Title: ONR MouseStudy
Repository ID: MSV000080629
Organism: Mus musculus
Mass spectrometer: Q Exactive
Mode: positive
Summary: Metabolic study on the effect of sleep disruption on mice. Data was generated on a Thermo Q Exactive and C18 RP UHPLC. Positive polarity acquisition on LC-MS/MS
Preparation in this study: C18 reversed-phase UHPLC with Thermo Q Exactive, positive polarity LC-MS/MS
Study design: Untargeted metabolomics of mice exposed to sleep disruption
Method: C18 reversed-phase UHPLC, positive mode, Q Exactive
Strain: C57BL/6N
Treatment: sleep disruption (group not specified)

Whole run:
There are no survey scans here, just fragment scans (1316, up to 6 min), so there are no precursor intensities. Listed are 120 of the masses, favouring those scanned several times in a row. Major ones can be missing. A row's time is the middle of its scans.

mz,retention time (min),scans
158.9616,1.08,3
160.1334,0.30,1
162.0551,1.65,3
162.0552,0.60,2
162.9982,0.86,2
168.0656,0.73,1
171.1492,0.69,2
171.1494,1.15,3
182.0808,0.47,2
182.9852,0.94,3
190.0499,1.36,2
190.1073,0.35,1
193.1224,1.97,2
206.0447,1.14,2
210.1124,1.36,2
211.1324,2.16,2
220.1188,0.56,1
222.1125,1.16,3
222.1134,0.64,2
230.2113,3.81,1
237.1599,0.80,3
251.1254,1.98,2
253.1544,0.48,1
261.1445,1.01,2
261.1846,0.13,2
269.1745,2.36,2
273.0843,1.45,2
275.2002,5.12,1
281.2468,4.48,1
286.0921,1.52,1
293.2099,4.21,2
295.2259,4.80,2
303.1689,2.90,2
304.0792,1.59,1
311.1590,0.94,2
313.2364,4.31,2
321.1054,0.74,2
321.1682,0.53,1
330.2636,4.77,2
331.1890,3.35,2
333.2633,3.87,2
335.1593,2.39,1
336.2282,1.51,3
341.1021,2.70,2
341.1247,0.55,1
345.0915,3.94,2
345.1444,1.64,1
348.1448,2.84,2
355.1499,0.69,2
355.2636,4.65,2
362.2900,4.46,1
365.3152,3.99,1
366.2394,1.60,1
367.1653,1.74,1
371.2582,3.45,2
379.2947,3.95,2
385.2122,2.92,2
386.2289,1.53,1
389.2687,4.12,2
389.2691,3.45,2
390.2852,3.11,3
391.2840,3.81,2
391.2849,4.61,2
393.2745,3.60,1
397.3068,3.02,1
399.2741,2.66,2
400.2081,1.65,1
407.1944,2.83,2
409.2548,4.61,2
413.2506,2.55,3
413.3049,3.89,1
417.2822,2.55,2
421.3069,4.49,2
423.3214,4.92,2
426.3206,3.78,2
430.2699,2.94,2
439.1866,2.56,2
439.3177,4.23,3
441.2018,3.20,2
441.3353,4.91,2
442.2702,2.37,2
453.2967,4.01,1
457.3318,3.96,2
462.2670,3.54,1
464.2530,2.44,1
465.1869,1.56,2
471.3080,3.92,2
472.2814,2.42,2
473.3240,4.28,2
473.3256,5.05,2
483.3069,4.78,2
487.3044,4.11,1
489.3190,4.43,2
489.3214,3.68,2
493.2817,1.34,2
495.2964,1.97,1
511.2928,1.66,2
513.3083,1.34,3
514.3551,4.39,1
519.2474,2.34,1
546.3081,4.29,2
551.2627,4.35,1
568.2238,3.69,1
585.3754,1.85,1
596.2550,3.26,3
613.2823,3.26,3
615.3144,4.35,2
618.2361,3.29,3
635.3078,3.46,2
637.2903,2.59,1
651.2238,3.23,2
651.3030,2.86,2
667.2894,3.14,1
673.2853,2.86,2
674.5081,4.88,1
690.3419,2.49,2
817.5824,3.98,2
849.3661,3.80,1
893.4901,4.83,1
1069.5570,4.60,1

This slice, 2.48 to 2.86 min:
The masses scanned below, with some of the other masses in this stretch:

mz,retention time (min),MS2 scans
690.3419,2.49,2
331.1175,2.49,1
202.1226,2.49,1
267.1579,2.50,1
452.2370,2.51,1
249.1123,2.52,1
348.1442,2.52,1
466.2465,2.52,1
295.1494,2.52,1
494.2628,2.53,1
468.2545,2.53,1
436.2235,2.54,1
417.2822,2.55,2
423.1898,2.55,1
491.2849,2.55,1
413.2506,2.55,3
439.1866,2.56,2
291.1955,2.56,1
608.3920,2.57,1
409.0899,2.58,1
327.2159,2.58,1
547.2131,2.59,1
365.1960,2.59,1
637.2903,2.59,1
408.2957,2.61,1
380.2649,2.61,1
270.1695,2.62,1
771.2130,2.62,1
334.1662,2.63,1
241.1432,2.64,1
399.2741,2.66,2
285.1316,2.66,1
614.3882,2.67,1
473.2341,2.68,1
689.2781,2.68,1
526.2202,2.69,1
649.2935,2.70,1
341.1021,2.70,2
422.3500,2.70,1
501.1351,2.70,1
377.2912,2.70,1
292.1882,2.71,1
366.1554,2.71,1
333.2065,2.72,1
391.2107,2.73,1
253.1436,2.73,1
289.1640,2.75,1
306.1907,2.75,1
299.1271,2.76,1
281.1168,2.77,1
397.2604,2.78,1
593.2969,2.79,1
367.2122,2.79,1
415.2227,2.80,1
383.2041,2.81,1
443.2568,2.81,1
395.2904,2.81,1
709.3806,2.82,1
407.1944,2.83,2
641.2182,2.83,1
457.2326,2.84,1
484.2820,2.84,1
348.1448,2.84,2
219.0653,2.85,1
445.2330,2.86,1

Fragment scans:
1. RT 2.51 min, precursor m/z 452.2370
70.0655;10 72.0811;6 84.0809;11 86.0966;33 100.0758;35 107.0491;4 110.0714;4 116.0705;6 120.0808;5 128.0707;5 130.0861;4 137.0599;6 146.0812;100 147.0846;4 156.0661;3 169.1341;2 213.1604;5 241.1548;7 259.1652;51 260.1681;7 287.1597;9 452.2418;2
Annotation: Likely formula C22H33N3O7 ([M+H]+, ion C22H34N3O7+). Estimated probability 0.88.
Annotated peaks:
70.0655 = C4H8N+
72.0811 = C4H10N+
84.0809 = C5H10N+
86.0966 = C5H12N+
100.0758 = C5H10NO+
107.0491 = C7H7O+
110.0714 = C5H8N3+
116.0705 = C5H10NO2+
120.0808 = C8H10N+
128.0707 = C6H10NO2+
130.0861 = C6H12NO2+
137.0599 = C8H9O2+
146.0812 = C6H12NO3+
213.1604 = C11H21N2O2+
241.1548 = C12H21N2O3+
259.1652 = C12H23N2O4+
287.1597 = C13H23N2O5+
452.2418 = C22H34N3O7+ precursor

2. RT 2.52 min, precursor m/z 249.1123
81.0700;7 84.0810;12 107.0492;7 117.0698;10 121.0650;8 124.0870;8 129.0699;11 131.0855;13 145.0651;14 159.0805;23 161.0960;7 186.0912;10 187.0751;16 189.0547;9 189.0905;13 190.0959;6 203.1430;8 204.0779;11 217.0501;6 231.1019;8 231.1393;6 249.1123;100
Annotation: Precursor loses H2O to 231.1019, C2H4O2 to 189.0905, C5H8O4 to 117.0698. By mass alone: 131.0855 C10H11+, 129.0699 C10H9+, 121.0650 C8H9O+, 117.0698 C9H9+, 107.0492 C7H7O+, 84.0810 C5H10N+, 81.0700 C6H9+. Often a marker: 84.0810 (lysine or pipecolate immonium); isomers are possible. Formula: undetermined. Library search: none.

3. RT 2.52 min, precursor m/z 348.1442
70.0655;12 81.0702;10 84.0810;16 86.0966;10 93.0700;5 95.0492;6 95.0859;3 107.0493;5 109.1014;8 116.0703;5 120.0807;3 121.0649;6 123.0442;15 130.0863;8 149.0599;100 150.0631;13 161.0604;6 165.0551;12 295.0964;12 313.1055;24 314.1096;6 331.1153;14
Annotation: Composition C18H22NO6+; not identified further. Estimated probability 0.99.
Annotated peaks:
81.0702 = C6H9+
93.0700 = C7H9+
95.0492 = C6H7O+
107.0493 = C7H7O+
109.1014 = C8H13+
121.0649 = C8H9O+
123.0442 = C7H7O2+
149.0599 = C9H9O2+
161.0604 = C10H9O2+
165.0551 = C9H9O3+
295.0964 = C18H15O4+ loss of 2 H2O + NH3
313.1055 = C18H17O5+ loss of H2O + NH3

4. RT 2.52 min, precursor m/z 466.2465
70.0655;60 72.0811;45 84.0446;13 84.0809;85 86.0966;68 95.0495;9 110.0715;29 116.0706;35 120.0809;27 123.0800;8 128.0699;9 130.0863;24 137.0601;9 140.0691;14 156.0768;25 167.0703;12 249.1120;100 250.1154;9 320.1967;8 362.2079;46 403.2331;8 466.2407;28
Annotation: By mass alone: 156.0768 C6H10N3O2+, 130.0863 C6H12NO2+, 120.0809 C8H10N+, 116.0706 C5H10NO2+, 95.0495 C6H7O+, 86.0966 C5H12N+, 84.0809 C5H10N+, 84.0446 C4H6NO+, 72.0811 C4H10N+, 70.0655 C4H8N+. Often a marker: 120.0809 (phenylalanine immonium), 86.0966 (leucine or isoleucine immonium), 84.0809 (lysine or pipecolate immonium); isomers are possible. Formula: undetermined. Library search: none.

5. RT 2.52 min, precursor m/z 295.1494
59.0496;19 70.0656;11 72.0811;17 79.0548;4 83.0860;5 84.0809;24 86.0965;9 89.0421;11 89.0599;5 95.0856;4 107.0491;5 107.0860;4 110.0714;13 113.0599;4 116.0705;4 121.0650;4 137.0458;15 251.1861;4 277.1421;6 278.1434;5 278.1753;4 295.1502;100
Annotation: Tentative formulas, best first: C11H23N2O7+ 0.53. If right, neutral C11H22N2O7, [M+H]+. Assuming C11H23N2O7+: assigned product ions: 121.0650 C8H9O+, 116.0705 C5H10NO2+, 113.0599 C6H9O2+, 107.0860 C8H11+, 107.0491 C7H7O+, 95.0856 C7H11+, 89.0599 C4H9O2+, 86.0965 C5H12N+, 84.0809 C5H10N+, 83.0860 C6H11+, 79.0548 C6H7+, 72.0811 C4H10N+, 70.0656 C4H8N+, 59.0496 C3H7O+. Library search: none.

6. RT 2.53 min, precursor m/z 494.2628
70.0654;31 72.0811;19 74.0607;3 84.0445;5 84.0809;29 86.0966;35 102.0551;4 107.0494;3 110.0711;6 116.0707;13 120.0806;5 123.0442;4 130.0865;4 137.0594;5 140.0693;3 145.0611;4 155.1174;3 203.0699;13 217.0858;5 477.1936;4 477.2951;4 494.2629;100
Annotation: By mass alone: 130.0865 C6H12NO2+, 123.0442 C7H7O2+, 120.0806 C8H10N+, 116.0707 C5H10NO2+, 110.0711 C5H8N3+, 107.0494 C7H7O+, 102.0551 C4H8NO2+, 86.0966 C5H12N+, 84.0809 C5H10N+, 84.0445 C4H6NO+, 74.0607 C3H8NO+, 72.0811 C4H10N+, 70.0654 C4H8N+. Often a marker: 110.0711 (histidine immonium), 86.0966 (leucine or isoleucine immonium), 84.0809 (lysine or pipecolate immonium); isomers are possible. Formula: undetermined. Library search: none.

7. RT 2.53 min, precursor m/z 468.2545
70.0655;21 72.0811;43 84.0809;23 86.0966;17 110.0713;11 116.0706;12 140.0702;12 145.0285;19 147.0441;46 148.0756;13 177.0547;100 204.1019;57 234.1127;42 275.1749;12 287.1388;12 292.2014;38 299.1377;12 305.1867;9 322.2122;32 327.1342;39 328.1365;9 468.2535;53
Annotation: By mass alone: 116.0706 C5H10NO2+, 86.0966 C5H12N+, 84.0809 C5H10N+, 72.0811 C4H10N+, 70.0655 C4H8N+. Often a marker: 86.0966 (leucine or isoleucine immonium), 84.0809 (lysine or pipecolate immonium), 70.0655 (proline immonium); isomers are possible. Formula: undetermined. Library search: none.

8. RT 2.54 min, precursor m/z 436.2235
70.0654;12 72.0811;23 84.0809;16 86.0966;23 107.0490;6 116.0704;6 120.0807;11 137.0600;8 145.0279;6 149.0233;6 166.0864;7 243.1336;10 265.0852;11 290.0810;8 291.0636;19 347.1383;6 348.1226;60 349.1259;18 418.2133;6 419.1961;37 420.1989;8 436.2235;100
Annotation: Likely formula C25H29N3O4 ([M+H]+, ion C25H30N3O4+). Estimated probability 0.87.
Possible structures for C25H29N3O4 [M+H]+ (probability):
Cadabicine, O=C1C=Cc2ccc(O)c(c2)Oc2ccc(cc2)C=CC(=O)NCCCNCCCCN1 22%
O=C1C=Cc2ccc(cc2)Oc2cc(ccc2O)C=CC(=O)NCCCNCCCCN1 (in silico) 6%
none of these 72%
Annotated peaks:
70.0654 = C4H8N+
72.0811 = C4H10N+
84.0809 = C5H10N+
86.0966 = C5H12N+
107.0490 = C7H7O+
116.0704 = C5H10NO2+
120.0807 = C8H10N+
137.0600 = C8H9O2+
145.0279 = C9H5O2+
149.0233 = C8H5O3+
166.0864 = C9H12NO2+
243.1336 = C11H19N2O4+
265.0852 = C17H13O3+
290.0810 = C18H12NO3+
291.0636 = C16H9N3O3+•
347.1383 = C21H19N2O3+ loss of C4H11NO
348.1226 = C21H18NO4+ loss of C4H12N2
418.2133 = C25H28N3O3+ loss of H2O
419.1961 = C25H27N2O4+ loss of NH3
436.2235 = C25H30N3O4+ precursor

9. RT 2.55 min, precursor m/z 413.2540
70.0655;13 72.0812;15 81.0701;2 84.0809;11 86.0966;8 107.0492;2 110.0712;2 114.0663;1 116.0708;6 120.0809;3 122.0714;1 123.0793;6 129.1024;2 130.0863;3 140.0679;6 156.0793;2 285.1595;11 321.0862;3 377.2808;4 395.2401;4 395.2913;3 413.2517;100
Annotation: By mass alone: 129.1024 C6H13N2O+, 120.0809 C8H10N+, 116.0708 C5H10NO2+, 110.0712 C5H8N3+, 107.0492 C7H7O+, 86.0966 C5H12N+, 84.0809 C5H10N+, 81.0701 C6H9+, 72.0812 C4H10N+, 70.0655 C4H8N+. Often a marker: 120.0809 (phenylalanine immonium), 86.0966 (leucine or isoleucine immonium), 84.0809 (lysine or pipecolate immonium); isomers are possible. Tentative formulas, best first: C23H33N4O3+ 0.34. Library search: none.

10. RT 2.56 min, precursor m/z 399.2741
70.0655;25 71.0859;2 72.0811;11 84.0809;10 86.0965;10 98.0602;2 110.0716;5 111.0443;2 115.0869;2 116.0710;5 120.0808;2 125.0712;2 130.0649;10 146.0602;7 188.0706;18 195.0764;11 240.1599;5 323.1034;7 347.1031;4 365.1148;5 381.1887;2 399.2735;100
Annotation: By mass alone: 130.0649 C9H8N+, 125.0712 C6H9N2O+, 120.0808 C8H10N+, 116.0710 C5H10NO2+, 115.0869 C5H11N2O+, 111.0443 C6H7O2+, 98.0602 C5H8NO+, 86.0965 C5H12N+, 84.0809 C5H10N+, 72.0811 C4H10N+, 71.0859 C5H11+, 70.0655 C4H8N+. Often a marker: 130.0649 (indole methylene), 86.0965 (leucine or isoleucine immonium), 84.0809 (lysine or pipecolate immonium); isomers are possible. Formula: undetermined. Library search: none.

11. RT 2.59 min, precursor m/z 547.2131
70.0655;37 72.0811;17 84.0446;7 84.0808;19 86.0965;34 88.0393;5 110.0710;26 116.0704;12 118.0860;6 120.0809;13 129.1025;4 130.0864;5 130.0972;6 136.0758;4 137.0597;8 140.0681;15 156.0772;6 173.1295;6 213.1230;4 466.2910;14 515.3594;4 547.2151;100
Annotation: By mass alone: 136.0758 C8H10NO+, 130.0972 C5H12N3O+, 130.0864 C6H12NO2+, 129.1025 C6H13N2O+, 120.0809 C8H10N+, 118.0860 C5H12NO2+, 116.0704 C5H10NO2+, 110.0710 C5H8N3+, 88.0393 C3H6NO2+, 86.0965 C5H12N+, 84.0808 C5H10N+, 84.0446 C4H6NO+, 72.0811 C4H10N+, 70.0655 C4H8N+. Often a marker: 120.0809 (phenylalanine immonium), 110.0710 (histidine immonium), 86.0965 (leucine or isoleucine immonium); isomers are possible. Formula: undetermined. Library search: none.

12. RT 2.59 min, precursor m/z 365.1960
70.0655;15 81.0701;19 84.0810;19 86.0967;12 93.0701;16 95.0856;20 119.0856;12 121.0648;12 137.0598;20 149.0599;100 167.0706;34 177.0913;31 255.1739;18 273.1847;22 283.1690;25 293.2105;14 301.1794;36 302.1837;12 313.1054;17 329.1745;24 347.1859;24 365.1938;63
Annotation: Ion C20H29O6+; neutral C20H28O6, RDBE 7; structure open.
Annotated peaks:
81.0701 = C6H9+
93.0701 = C7H9+
95.0856 = C7H11+
119.0856 = C9H11+
121.0648 = C8H9O+
137.0598 = C8H9O2+
149.0599 = C9H9O2+
167.0706 = C9H11O3+
177.0913 = C11H13O2+
255.1739 = C18H23O+
273.1847 = C18H25O2+ loss of C2H4O4
283.1690 = C19H23O2+
293.2105 = C18H29O3+ loss of C2O3
301.1794 = C19H25O3+ loss of CH2O2 + H2O
329.1745 = C20H25O4+ loss of 2 H2O
347.1859 = C20H27O5+ loss of H2O
365.1938 = C20H29O6+ precursor

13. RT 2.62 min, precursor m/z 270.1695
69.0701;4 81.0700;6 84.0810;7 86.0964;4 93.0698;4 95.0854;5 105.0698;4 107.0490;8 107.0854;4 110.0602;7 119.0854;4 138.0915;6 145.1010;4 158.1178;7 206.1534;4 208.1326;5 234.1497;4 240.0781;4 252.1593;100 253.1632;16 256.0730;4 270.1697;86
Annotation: Composition C14H24NO4+; not identified further. Estimated probability 1.00.
Possible structures for C14H23NO4 [M+H]+ (probability):
O=C(O)CCCCCCCC(=O)C=CC=NCCO 13%
CCCCCCCC(O)=C1C(=O)C(CCO)N=C1O (in silico) 3%
none of these 84%
Annotated peaks:
69.0701 = C5H9+
81.0700 = C6H9+
84.0810 = C5H10N+
86.0964 = C5H12N+
93.0698 = C7H9+
95.0854 = C7H11+
107.0490 = C7H7O+
107.0854 = C8H11+
110.0602 = C6H8NO+
119.0854 = C9H11+
138.0915 = C8H12NO+
158.1178 = C8H16NO2+
208.1326 = C12H18NO2+ loss of C2H6O2
234.1497 = C14H20NO2+ loss of 2 H2O
252.1593 = C14H22NO3+ loss of H2O
270.1697 = C14H24NO4+ precursor

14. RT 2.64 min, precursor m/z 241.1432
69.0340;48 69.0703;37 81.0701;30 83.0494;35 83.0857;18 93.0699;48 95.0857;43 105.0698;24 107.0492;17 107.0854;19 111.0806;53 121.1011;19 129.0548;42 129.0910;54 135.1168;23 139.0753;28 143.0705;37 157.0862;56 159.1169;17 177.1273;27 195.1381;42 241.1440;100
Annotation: Formula C13H20O4 ([M+H]+), rings plus double bonds: 4. No structure assigned.
Annotated peaks:
69.0340 = C4H5O+
69.0703 = C5H9+
81.0701 = C6H9+
83.0494 = C5H7O+
83.0857 = C6H11+
93.0699 = C7H9+
95.0857 = C7H11+
105.0698 = C8H9+
107.0492 = C7H7O+
107.0854 = C8H11+
111.0806 = C7H11O+
121.1011 = C9H13+
129.0548 = C6H9O3+
129.0910 = C7H13O2+
135.1168 = C10H15+
139.0753 = C8H11O2+
143.0705 = C7H11O3+ loss of C6H10O
157.0862 = C8H13O3+ loss of C5H8O
159.1169 = C12H15+
177.1273 = C12H17O+ loss of CH2O2 + H2O
195.1381 = C12H19O2+ loss of CH2O2
241.1440 = C13H21O4+ precursor

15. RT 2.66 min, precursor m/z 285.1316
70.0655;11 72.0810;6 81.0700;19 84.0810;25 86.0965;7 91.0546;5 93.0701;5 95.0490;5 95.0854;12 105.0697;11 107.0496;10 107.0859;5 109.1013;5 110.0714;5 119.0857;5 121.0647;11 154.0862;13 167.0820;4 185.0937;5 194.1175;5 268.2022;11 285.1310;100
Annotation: Precursor loses C6H12O6 to 105.0697. By mass alone: 119.0857 C9H11+, 109.1013 C8H13+, 107.0859 C8H11+, 107.0496 C7H7O+, 105.0697 C8H9+, 95.0854 C7H11+, 93.0701 C7H9+, 91.0546 C7H7+, 86.0965 C5H12N+, 84.0810 C5H10N+, 81.0700 C6H9+, 72.0810 C4H10N+, 70.0655 C4H8N+. Often a marker: 91.0546 (benzyl or tropylium), 86.0965 (leucine or isoleucine immonium), 84.0810 (lysine or pipecolate immonium); isomers are possible. Formula: undetermined. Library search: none.

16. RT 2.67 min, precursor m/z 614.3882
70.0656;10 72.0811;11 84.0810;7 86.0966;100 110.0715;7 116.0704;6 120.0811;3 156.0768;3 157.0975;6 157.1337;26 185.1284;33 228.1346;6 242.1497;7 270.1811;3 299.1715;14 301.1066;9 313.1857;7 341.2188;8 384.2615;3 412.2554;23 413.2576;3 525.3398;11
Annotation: Likely formula C28H51N7O8 ([M+H]+, ion C28H52N7O8+). Estimated probability 0.92.
Annotated peaks:
70.0656 = C4H8N+
72.0811 = C4H10N+
84.0810 = C5H10N+
86.0966 = C5H12N+
110.0715 = C5H8N3+
116.0704 = C5H10NO2+
157.0975 = C7H13N2O2+
157.1337 = C8H17N2O+
185.1284 = C9H17N2O2+
228.1346 = C10H18N3O3+
242.1497 = C11H20N3O3+
301.1066 = C17H17O5+
412.2554 = C19H34N5O5+
525.3398 = C25H45N6O6+ loss of C3H7NO2

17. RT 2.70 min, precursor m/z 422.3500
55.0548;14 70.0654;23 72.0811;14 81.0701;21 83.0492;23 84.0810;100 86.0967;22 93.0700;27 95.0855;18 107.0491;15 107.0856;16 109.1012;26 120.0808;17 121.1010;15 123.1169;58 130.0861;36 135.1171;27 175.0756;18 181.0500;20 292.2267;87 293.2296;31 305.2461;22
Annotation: By mass alone: 135.1171 C10H15+, 123.1169 C9H15+, 121.1010 C9H13+, 120.0808 C8H10N+, 109.1012 C8H13+, 107.0856 C8H11+, 95.0855 C7H11+, 93.0700 C7H9+, 86.0967 C5H12N+, 84.0810 C5H10N+, 83.0492 C5H7O+, 81.0701 C6H9+, 72.0811 C4H10N+, 70.0654 C4H8N+, 55.0548 C4H7+. Often a marker: 120.0808 (phenylalanine immonium), 86.0967 (leucine or isoleucine immonium), 84.0810 (lysine or pipecolate immonium); isomers are possible. Formula: undetermined. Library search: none.

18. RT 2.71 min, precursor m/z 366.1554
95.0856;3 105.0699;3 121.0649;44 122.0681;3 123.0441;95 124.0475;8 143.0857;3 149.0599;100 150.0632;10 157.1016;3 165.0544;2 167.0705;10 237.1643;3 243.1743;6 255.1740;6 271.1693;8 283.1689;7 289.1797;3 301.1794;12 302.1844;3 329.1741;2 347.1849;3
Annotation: Likely formula C18H20O7 ([M+NH4]+, ion C18H24NO7+). Estimated probability 0.90.
Annotated peaks:
121.0649 = C8H9O+
123.0441 = C7H7O2+
149.0599 = C9H9O2+
167.0705 = C9H11O3+

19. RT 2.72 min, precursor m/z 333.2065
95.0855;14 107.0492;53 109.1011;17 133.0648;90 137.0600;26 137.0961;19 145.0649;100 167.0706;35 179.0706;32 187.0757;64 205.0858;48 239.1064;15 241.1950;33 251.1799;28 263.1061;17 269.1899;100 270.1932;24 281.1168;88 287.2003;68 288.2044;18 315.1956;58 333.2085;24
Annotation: Formula only (level 4): ion C20H29O4+; adduct uncertain.
Annotated peaks:
95.0855 = C7H11+
107.0492 = C7H7O+
109.1011 = C8H13+
133.0648 = C9H9O+
137.0600 = C8H9O2+
137.0961 = C9H13O+
145.0649 = C10H9O+
167.0706 = C9H11O3+
179.0706 = C10H11O3+
187.0757 = C12H11O2+
205.0858 = C12H13O3+
241.1950 = C18H25+ loss of C2H4O4
251.1799 = C19H23+
269.1899 = C19H25O+ loss of CH2O2 + H2O
287.2003 = C19H27O2+ loss of CH2O2
315.1956 = C20H27O3+ loss of H2O
333.2085 = C20H29O4+ precursor

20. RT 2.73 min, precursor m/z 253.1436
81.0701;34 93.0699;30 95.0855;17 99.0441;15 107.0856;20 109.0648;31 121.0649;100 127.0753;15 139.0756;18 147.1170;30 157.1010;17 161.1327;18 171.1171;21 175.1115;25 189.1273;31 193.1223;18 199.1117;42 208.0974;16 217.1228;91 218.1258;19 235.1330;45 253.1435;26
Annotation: Composition C14H21O4+; not identified further. Estimated probability 1.00.
Annotated peaks:
81.0701 = C6H9+
93.0699 = C7H9+
95.0855 = C7H11+
99.0441 = C5H7O2+
107.0856 = C8H11+
109.0648 = C7H9O+
121.0649 = C8H9O+
127.0753 = C7H11O2+
139.0756 = C8H11O2+
147.1170 = C11H15+
157.1010 = C12H13+
161.1327 = C12H17+ loss of C2H4O4
171.1171 = C13H15+
175.1115 = C12H15O+ loss of C2H6O3
189.1273 = C13H17O+ loss of CH2O2 + H2O
193.1223 = C12H17O2+ loss of C2H4O2
199.1117 = C14H15O+ loss of 3 H2O
217.1228 = C14H17O2+ loss of 2 H2O
235.1330 = C14H19O3+ loss of H2O
253.1435 = C14H21O4+ precursor

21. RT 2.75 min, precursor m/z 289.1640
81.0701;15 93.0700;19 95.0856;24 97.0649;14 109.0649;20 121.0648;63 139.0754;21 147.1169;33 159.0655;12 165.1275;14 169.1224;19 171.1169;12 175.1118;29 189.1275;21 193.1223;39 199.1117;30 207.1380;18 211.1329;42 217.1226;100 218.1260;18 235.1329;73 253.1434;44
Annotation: Likely formula C14H24O6 ([M+H]+, ion C14H25O6+). Estimated probability 0.99.
Possible structures for C14H24O6 [M+H]+ (probability):
3,10-dihydroxy-4,9-dimethyldodec-6-enedioic acid, CC(CC=CCC(C)C(O)CC(=O)O)C(O)CC(=O)O 30%
none of these 70%
Annotated peaks:
81.0701 = C6H9+
93.0700 = C7H9+
95.0856 = C7H11+
97.0649 = C6H9O+
109.0649 = C7H9O+
121.0648 = C8H9O+
139.0754 = C8H11O2+
147.1169 = C11H15+
159.0655 = C7H11O4+
165.1275 = C11H17O+
169.1224 = C10H17O2+
171.1169 = C13H15+
175.1118 = C12H15O+
189.1275 = C13H17O+
193.1223 = C12H17O2+
199.1117 = C14H15O+
207.1380 = C13H19O2+
211.1329 = C12H19O3+ loss of C2H6O3
217.1226 = C14H17O2+
235.1329 = C14H19O3+ loss of 3 H2O
253.1434 = C14H21O4+ loss of 2 H2O

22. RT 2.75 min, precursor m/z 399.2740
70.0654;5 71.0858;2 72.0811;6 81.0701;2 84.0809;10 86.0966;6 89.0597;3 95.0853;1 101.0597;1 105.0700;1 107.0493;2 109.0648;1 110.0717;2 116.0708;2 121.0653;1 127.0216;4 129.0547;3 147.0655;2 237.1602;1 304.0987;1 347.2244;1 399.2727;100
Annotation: By mass alone: 129.0547 C6H9O3+, 121.0653 C8H9O+, 116.0708 C5H10NO2+, 107.0493 C7H7O+, 105.0700 C8H9+, 95.0853 C7H11+, 89.0597 C4H9O2+, 86.0966 C5H12N+, 84.0809 C5H10N+, 81.0701 C6H9+, 72.0811 C4H10N+, 71.0858 C5H11+, 70.0654 C4H8N+. Often a marker: 89.0597 (polyethylene glycol unit), 86.0966 (leucine or isoleucine immonium), 84.0809 (lysine or pipecolate immonium); isomers are possible. Formula: undetermined. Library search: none.

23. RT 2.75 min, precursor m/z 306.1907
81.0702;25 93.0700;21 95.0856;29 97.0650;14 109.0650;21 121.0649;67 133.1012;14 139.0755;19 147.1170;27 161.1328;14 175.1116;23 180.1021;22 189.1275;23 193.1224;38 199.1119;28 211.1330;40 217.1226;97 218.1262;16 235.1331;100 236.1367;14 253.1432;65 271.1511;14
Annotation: Comes out with scan 21, and together they fit one molecule, C14H24O6, as [M+H]+ there and [M+NH4]+ here. So this ion is probably C14H28NO6+.
Possible structures for C14H24O6 [M+NH4]+ (probability):
3,10-dihydroxy-4,9-dimethyldodec-6-enedioic acid, CC(CC=CCC(C)C(O)CC(=O)O)C(O)CC(=O)O 29%
none of these 71%
Annotated peaks:
81.0702 = C6H9+
93.0700 = C7H9+
95.0856 = C7H11+
97.0650 = C6H9O+
109.0650 = C7H9O+
121.0649 = C8H9O+
133.1012 = C10H13+
139.0755 = C8H11O2+
147.1170 = C11H15+
161.1328 = C12H17+
175.1116 = C12H15O+
189.1275 = C13H17O+
193.1224 = C12H17O2+
211.1330 = C12H19O3+
217.1226 = C14H17O2+
235.1331 = C14H19O3+
253.1432 = C14H21O4+ loss of 2 H2O + NH3

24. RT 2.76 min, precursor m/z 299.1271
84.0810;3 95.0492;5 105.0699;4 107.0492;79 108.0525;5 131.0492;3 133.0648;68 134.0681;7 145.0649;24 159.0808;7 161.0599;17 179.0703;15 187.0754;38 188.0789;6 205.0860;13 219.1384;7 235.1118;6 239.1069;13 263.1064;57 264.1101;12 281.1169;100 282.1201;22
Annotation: Tentative: Enterolactone (C18H18O4, [M+H]+), O=C1OCC(Cc2cccc(O)c2)C1Cc1cccc(O)c1, or a close isomer.
Annotated peaks:
107.0492 = C7H7O+
133.0648 = C9H9O+
145.0649 = C10H9O+
159.0808 = C11H11O+
161.0599 = C10H9O2+
179.0703 = C10H11O3+
187.0754 = C12H11O2+
205.0860 = C12H13O3+ loss of C6H6O
235.1118 = C17H15O+ loss of CH2O2 + H2O
239.1069 = C16H15O2+ loss of C2H4O2
263.1064 = C18H15O2+ loss of 2 H2O
281.1169 = C18H17O3+ loss of H2O

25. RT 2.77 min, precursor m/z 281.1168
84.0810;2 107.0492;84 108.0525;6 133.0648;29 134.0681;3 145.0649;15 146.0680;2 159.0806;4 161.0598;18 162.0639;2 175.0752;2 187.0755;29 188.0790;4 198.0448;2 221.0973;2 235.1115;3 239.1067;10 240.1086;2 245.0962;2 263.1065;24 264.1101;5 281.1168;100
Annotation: Comes out with scan 24, and together they fit one molecule, C18H18O4, as [M+H]+ there and [M+H-H2O]+ here. The ion is then C18H17O3+.
Annotated peaks:
107.0492 = C7H7O+
133.0648 = C9H9O+
145.0649 = C10H9O+
159.0806 = C11H11O+
161.0598 = C10H9O2+
187.0755 = C12H11O2+ loss of C6H6O
239.1067 = C16H15O2+ loss of C2H2O
263.1065 = C18H15O2+ loss of H2O
281.1168 = C18H17O3+ precursor

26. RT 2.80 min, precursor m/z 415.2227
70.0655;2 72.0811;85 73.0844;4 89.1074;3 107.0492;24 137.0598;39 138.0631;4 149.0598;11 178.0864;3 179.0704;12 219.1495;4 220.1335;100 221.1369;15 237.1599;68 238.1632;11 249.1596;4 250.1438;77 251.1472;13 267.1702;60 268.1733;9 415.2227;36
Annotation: Likely formula C23H30N2O5 ([M+H]+, ion C23H31N2O5+). Estimated probability 1.00.
Possible structures for C23H30N2O5 [M+H]+ (probability):
COc1cc(CCC(=O)NCCCCNC(=O)CCc2ccc(O)cc2)ccc1O (in silico) 21%
none of these 79%
Annotated peaks:
72.0811 = C4H10N+
107.0492 = C7H7O+
137.0598 = C8H9O2+
149.0598 = C9H9O2+
179.0704 = C10H11O3+
219.1495 = C13H19N2O+
220.1335 = C13H18NO2+
237.1599 = C13H21N2O2+
249.1596 = C14H21N2O2+
250.1438 = C14H20NO3+
267.1702 = C14H23N2O3+
415.2227 = C23H31N2O5+ precursor

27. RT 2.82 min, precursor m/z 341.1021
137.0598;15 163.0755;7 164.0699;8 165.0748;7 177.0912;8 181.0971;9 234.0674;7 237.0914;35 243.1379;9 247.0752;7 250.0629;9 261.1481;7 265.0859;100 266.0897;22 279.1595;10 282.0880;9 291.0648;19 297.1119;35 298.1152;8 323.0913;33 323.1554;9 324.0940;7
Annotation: Likely formula C19H16O6 ([M+H]+, ion C19H17O6+). Estimated probability 0.93.
Annotated peaks:
137.0598 = C8H9O2+
163.0755 = C10H11O2+
177.0912 = C11H13O2+
237.0914 = C16H13O2+
247.0752 = C17H11O2+ loss of C2H6O4
265.0859 = C17H13O3+ loss of C2H4O3
291.0648 = C18H11O4+
297.1119 = C18H17O4+ loss of CO2
323.0913 = C19H15O5+ loss of H2O

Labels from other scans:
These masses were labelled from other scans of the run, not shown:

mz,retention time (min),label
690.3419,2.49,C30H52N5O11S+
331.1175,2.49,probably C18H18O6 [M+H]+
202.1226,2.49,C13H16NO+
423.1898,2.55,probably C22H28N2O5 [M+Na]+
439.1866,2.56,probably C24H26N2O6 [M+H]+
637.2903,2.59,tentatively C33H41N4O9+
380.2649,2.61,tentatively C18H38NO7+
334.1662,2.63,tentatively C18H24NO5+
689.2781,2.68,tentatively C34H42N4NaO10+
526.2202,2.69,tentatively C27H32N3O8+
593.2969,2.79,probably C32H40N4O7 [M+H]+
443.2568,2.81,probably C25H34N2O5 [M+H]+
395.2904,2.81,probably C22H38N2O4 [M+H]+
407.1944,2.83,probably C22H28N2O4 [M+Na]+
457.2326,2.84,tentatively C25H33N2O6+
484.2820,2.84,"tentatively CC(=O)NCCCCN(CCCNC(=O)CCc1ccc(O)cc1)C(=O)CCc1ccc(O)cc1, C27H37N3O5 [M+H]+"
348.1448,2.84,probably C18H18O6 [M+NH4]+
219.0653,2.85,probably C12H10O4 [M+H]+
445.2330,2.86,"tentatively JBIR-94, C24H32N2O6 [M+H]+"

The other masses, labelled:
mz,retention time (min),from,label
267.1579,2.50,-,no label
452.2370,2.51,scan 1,probably C22H33N3O7 [M+H]+
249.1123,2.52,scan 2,no label
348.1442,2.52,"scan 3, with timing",probably [M+NH4]+ of the molecule that gives 331.1175 (C18H18O6)
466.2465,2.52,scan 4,no label
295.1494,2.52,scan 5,no label
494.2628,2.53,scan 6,no label
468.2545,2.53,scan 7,no label
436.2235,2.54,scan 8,probably C25H29N3O4 [M+H]+
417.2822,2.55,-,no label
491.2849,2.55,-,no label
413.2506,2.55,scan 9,no label
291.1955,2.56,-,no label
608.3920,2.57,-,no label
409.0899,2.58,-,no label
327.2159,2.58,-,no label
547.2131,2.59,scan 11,no label
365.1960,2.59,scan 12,C20H29O6+
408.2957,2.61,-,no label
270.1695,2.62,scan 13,C14H24NO4+
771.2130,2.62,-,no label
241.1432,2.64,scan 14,probably C13H20O4 [M+H]+
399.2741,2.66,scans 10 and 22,no label
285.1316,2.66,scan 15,no label
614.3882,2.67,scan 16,probably C28H51N7O8 [M+H]+
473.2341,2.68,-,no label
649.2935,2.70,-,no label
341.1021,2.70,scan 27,probably C19H16O6 [M+H]+
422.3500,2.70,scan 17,no label
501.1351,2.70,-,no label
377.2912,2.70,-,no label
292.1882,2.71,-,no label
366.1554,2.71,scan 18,probably C18H20O7 [M+NH4]+
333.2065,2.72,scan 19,C20H29O4+
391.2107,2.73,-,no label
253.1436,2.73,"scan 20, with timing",probably [M+H-2H2O]+ of the molecule that gives 289.1640 (C14H24O6)
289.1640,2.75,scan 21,probably C14H24O6 [M+H]+
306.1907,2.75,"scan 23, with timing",probably [M+NH4]+ of the molecule that gives 289.1640 (C14H24O6)
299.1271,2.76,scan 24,"tentatively Enterolactone or an isomer, C18H18O4 [M+H]+"
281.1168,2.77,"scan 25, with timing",probably [M+H-H2O]+ of the molecule that gives 299.1271 (tentatively Enterolactone or an isomer)
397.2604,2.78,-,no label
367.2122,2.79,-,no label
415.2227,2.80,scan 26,probably C23H30N2O5 [M+H]+
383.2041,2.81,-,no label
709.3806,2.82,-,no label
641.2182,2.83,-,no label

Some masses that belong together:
- At 2.49 min, 2 masses probably come from one molecule, C18H18O6: 331.1175 [M+H]+ and 348.1442 [M+NH4]+.
- At 2.75 min, 3 masses probably come from one molecule, C14H24O6: 289.1640 [M+H]+, 306.1907 [M+NH4]+ and 253.1436 [M+H-2H2O]+.
- At 2.76 min, 2 masses probably come from one molecule, tentatively Enterolactone or an isomer (C18H18O4): 299.1271 [M+H]+ and 281.1168 [M+H-H2O]+.